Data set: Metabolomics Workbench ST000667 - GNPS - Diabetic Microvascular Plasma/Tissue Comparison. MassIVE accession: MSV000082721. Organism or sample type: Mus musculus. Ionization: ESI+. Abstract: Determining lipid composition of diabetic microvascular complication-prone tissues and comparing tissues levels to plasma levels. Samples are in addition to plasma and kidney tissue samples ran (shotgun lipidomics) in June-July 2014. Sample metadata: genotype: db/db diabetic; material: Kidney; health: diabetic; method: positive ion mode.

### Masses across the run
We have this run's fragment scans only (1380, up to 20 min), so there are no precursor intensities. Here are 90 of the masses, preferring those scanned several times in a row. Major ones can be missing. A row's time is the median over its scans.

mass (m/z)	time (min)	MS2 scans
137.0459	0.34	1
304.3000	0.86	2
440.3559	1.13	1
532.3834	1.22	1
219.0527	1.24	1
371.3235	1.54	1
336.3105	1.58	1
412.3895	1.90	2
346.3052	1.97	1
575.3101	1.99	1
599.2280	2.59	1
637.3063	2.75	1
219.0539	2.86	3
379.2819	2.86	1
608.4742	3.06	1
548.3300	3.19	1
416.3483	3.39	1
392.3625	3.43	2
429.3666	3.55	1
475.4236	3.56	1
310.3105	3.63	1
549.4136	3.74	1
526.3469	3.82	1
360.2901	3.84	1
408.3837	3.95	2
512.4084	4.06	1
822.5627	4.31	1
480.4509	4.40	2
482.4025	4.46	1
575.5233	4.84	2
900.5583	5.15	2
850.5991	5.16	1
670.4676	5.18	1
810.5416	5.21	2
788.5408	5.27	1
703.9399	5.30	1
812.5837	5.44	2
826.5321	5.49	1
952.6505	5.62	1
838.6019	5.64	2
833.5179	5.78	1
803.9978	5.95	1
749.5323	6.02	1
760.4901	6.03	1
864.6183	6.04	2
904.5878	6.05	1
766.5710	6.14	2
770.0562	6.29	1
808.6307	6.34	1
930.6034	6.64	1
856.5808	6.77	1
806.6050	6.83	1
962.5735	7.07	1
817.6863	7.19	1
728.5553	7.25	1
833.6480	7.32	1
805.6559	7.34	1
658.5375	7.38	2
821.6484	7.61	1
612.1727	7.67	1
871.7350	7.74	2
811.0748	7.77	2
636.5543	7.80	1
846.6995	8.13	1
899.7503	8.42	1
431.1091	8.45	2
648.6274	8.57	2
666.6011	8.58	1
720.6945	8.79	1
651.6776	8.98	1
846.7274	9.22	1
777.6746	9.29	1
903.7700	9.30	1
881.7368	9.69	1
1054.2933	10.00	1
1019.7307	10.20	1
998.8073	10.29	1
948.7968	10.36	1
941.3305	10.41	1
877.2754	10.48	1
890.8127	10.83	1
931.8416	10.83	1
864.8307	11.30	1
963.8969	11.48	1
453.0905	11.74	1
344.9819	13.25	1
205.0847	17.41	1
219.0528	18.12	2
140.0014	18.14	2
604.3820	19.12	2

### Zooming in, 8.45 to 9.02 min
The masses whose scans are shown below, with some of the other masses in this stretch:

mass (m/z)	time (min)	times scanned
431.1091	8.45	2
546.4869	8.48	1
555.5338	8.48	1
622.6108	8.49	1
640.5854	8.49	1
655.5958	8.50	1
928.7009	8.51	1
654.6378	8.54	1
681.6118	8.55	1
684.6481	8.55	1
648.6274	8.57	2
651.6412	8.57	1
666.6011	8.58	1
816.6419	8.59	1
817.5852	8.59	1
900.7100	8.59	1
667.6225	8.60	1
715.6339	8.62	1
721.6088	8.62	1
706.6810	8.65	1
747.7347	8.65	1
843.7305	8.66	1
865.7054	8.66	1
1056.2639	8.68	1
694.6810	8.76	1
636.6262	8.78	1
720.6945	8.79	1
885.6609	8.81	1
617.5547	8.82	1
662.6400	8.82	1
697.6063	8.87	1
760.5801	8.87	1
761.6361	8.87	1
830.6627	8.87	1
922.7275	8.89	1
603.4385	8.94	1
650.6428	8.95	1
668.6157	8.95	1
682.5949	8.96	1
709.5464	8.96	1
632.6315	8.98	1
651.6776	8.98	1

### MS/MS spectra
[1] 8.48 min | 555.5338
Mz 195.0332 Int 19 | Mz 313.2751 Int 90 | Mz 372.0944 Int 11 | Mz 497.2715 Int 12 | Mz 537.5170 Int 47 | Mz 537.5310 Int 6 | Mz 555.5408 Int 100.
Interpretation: Best ion formula, uncertain: C35H71O4+. Confidence 0.82.
Fragment ions: 313.2751: C19H37O3+; 555.5408: precursor

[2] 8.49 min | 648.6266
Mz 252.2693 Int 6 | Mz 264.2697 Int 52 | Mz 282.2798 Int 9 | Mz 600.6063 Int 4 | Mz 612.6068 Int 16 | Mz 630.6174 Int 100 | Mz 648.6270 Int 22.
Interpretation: [M+H]+ of Cer 18:1;O2/24:1, C42H81NO3 (rule-based lipid annotation).
Fragment ions: 252.2693: C17H34N+; 264.2697: C18H34N+; 282.2798: C18H36NO+; 612.6068: C42H78NO+ loss of 2 H2O; 630.6174: C42H80NO2+ loss of H2O; 648.6270: precursor

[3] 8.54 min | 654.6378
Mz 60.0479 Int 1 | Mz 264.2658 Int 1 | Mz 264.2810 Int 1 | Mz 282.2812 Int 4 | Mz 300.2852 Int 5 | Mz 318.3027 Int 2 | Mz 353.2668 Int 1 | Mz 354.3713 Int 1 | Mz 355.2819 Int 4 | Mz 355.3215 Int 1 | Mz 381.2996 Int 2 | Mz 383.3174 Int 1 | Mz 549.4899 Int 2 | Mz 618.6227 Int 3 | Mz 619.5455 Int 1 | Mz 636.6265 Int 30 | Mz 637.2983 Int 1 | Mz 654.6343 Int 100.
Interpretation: Tentative formulas, best first: C41H84NO4+, score 0.95. If right, neutral C41H83NO4, [M+H]+. Under C41H84NO4+: fragment formulas: 636.6265 C41H82NO3+, 618.6227 C41H80NO2+, 355.3215 C22H43O3+, 318.3027 C18H40NO3+, 282.2812 C18H36NO+. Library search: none.

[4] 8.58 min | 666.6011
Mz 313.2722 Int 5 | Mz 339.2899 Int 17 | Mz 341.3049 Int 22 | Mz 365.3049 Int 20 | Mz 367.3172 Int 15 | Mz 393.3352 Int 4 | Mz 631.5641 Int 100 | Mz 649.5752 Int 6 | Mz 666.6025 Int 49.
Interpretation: [M+NH4]+ of DG 38:2, C41H76O5 (rule-based lipid annotation).
Fragment ions: 313.2722: C19H37O3+; 339.2899: C21H39O3+; 341.3049: C21H41O3+; 365.3049: C23H41O3+; 393.3352: C25H45O3+; 631.5641: C41H75O4+ loss of H2O + NH3; 649.5752: C41H77O5+ loss of NH3; 666.6025: precursor

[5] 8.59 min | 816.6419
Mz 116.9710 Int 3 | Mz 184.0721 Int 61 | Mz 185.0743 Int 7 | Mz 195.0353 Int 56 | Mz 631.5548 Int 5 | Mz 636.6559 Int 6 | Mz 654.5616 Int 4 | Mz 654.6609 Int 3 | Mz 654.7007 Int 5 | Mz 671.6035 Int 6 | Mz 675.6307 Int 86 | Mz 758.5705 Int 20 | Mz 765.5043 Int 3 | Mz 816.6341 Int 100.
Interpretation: The ion is best explained as C46H91NO8P+.
Fragment ions: 654.5616: C39H77NO4P+; 671.6035: C44H79O4+; 675.6307: C44H83O4+; 758.5705: C42H81NO8P+ loss of C4H10

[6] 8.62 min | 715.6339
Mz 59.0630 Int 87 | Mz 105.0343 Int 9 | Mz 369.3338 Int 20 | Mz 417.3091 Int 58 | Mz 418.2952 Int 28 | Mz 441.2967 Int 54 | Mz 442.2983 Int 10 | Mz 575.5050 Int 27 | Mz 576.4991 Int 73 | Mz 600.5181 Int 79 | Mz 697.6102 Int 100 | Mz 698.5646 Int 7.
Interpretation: Best ion formula, uncertain: C45H83N2O4+. This ion alone may not settle the call.

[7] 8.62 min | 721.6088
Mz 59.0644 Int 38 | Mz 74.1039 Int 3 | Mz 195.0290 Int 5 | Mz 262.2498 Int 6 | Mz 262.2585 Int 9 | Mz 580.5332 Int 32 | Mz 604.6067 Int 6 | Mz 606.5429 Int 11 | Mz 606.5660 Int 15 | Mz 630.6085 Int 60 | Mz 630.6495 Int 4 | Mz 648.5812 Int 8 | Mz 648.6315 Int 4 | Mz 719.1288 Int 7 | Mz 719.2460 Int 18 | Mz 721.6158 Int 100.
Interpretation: Best ion formula, uncertain: C43H81N2O6+. This ion alone may not settle the call. Confidence 0.52.
Fragment ions: 195.0290: C9H7O5+; 580.5332: C36H70NO4+; 604.6067: C40H78NO2+; 606.5429: C38H72NO4+; 606.5660: C42H72NO+; 648.5812: C40H76N2O4+•; 721.6158: precursor

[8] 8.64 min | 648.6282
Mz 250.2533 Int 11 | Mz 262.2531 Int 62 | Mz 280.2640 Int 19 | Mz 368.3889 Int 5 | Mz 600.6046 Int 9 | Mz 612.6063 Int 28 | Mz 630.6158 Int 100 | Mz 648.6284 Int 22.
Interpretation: Composition C42H82NO3+; not identified further. Confidence 1.00. Likely class: Sphingolipids.
Fragment ions: 250.2533: C17H32N+; 262.2531: C18H32N+; 280.2640: C18H34NO+; 368.3889: C24H50NO+; 612.6063: C42H78NO+ loss of 2 H2O; 630.6158: C42H80NO2+ loss of H2O; 648.6284: precursor

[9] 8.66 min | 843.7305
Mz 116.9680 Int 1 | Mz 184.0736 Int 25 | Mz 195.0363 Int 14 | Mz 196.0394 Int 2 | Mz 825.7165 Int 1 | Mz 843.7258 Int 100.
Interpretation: SM 44:1;O2, C49H99N2O6P, [M+H]+; sphingomyelin by its class-specific fragments.
Fragment ions: 184.0736: C5H15NO4P+; 843.7258: precursor

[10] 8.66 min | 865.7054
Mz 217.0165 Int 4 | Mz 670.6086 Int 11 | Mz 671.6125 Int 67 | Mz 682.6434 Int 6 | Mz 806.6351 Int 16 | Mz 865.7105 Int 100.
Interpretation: Likely the lipid SM 44:1;O2 (C49H99N2O6P, [M+Na]+). This ion alone may not settle the call. Confidence 0.83.

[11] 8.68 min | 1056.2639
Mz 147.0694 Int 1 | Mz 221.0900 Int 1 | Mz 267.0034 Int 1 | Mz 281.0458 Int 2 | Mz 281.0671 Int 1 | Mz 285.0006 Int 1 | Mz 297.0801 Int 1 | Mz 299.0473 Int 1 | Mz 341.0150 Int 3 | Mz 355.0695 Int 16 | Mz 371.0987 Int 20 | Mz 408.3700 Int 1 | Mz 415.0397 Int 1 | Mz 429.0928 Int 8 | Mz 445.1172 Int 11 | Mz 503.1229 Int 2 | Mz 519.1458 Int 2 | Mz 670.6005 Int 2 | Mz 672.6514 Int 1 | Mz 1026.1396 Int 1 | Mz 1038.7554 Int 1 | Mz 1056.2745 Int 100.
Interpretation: Likely siloxane background ion. Confidence 0.95.

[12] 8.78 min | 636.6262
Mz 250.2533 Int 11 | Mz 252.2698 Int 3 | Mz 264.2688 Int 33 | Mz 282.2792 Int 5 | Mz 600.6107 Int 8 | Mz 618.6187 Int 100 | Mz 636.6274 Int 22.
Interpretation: ceramide; Cer 41:1;O2; C41H81NO3; [M+H]+.
Fragment ions: 250.2533: C17H32N+; 264.2688: C18H34N+; 282.2792: C18H36NO+; 600.6107: C41H78NO+ loss of 2 H2O; 618.6187: C41H80NO2+ loss of H2O; 636.6274: precursor

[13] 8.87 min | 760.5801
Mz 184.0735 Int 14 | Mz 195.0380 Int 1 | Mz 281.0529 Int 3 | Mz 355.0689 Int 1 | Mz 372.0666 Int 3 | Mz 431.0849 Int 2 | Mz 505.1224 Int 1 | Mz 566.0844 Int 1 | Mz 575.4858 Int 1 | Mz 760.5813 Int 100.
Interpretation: [M+H]+ of PC 34:1, C42H82NO8P (rule-based lipid annotation).
Fragment ions: 184.0735: C5H15NO4P+; 760.5813: precursor

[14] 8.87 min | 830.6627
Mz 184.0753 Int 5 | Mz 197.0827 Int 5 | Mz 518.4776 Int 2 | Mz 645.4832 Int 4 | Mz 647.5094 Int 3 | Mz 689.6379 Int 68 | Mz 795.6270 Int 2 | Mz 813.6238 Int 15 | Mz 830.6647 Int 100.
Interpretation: Composition C47H93NO8P+; not identified further. Confidence 0.97.
Fragment ions: 197.0827: C10H13O4+; 645.4832: C36H70O7P+; 830.6647: precursor

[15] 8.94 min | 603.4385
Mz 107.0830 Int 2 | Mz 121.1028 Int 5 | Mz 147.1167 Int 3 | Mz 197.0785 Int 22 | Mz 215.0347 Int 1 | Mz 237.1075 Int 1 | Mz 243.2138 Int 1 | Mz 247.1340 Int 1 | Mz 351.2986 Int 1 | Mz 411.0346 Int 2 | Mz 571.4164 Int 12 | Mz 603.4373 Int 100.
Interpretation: Precursor loses CH4O to 571.4164. By mass alone: 121.1028 C9H13+. No confident formula. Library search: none.

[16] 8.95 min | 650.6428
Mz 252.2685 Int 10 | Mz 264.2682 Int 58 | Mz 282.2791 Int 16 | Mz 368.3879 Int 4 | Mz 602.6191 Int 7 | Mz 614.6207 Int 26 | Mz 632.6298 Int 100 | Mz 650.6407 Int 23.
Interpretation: Level 3: Cer 18:1;O2/24:0 | C42H83NO3 | [M+H]+. Double-bond positions are not determined.
Fragment ions: 252.2685: C17H34N+; 264.2682: C18H34N+; 282.2791: C18H36NO+; 614.6207: C42H80NO+ loss of 2 H2O; 650.6407: precursor

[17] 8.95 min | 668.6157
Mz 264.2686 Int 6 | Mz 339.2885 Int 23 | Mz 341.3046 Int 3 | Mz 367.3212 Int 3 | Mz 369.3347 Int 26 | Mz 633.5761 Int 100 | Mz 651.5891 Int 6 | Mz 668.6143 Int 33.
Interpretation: Composition C41H82NO5+; not identified further.

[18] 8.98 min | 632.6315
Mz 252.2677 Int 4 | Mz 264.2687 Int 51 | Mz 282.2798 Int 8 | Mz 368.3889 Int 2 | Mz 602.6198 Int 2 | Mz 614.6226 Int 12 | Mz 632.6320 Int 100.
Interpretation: Appears at about the same time as scan 16, and the two masses fit one molecule, C42H83NO3, as [M+H]+ there and [M+H-H2O]+ here. So this ion is probably C42H82NO2+.
Fragment ions: 252.2677: C17H34N+; 264.2687: C18H34N+; 282.2798: C18H36NO+; 614.6226: C42H80NO+ loss of H2O; 632.6320: precursor

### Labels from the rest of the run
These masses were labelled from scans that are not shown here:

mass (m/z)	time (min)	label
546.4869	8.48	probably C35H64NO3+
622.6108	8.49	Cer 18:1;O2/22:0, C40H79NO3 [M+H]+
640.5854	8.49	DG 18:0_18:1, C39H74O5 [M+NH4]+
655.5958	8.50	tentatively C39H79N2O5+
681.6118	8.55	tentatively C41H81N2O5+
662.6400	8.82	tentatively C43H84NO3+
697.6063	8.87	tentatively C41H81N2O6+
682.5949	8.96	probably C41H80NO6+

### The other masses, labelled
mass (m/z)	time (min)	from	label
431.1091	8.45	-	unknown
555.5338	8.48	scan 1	tentatively C35H71O4+
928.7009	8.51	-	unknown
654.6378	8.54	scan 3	unknown
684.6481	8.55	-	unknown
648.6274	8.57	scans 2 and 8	Cer 18:1;O2/24:1, C42H81NO3 [M+H]+
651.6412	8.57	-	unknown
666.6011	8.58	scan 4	DG 38:2, C41H76O5 [M+NH4]+
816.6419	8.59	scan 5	C46H91NO8P+
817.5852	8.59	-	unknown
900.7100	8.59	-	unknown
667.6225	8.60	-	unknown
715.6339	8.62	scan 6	tentatively C45H83N2O4+
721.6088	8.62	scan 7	tentatively C43H81N2O6+
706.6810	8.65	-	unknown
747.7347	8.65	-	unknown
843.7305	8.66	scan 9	SM 44:1;O2, C49H99N2O6P [M+H]+
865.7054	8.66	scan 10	likely SM 44:1;O2, C49H99N2O6P [M+Na]+
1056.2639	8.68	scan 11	probably a siloxane background ion
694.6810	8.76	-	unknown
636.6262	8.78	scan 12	Cer 41:1;O2, C41H81NO3 [M+H]+
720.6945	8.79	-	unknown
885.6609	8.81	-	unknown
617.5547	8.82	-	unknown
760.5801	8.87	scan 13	PC 34:1, C42H82NO8P [M+H]+
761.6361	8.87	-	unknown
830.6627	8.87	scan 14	C47H93NO8P+
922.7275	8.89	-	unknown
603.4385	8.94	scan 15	unknown
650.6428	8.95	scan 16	Cer 18:1;O2/24:0, C42H83NO3 [M+H]+
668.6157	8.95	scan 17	probably C41H82NO5+
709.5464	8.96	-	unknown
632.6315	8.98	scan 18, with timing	probably [M+H-H2O]+ of the molecule that gives 650.6428 (Cer 18:1;O2/24:0)
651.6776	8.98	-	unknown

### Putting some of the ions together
- At 8.95 min, 2 masses probably come from one molecule, Cer 18:1;O2/24:0 (C42H83NO3): 650.6428 [M+H]+ and 632.6315 [M+H-H2O]+.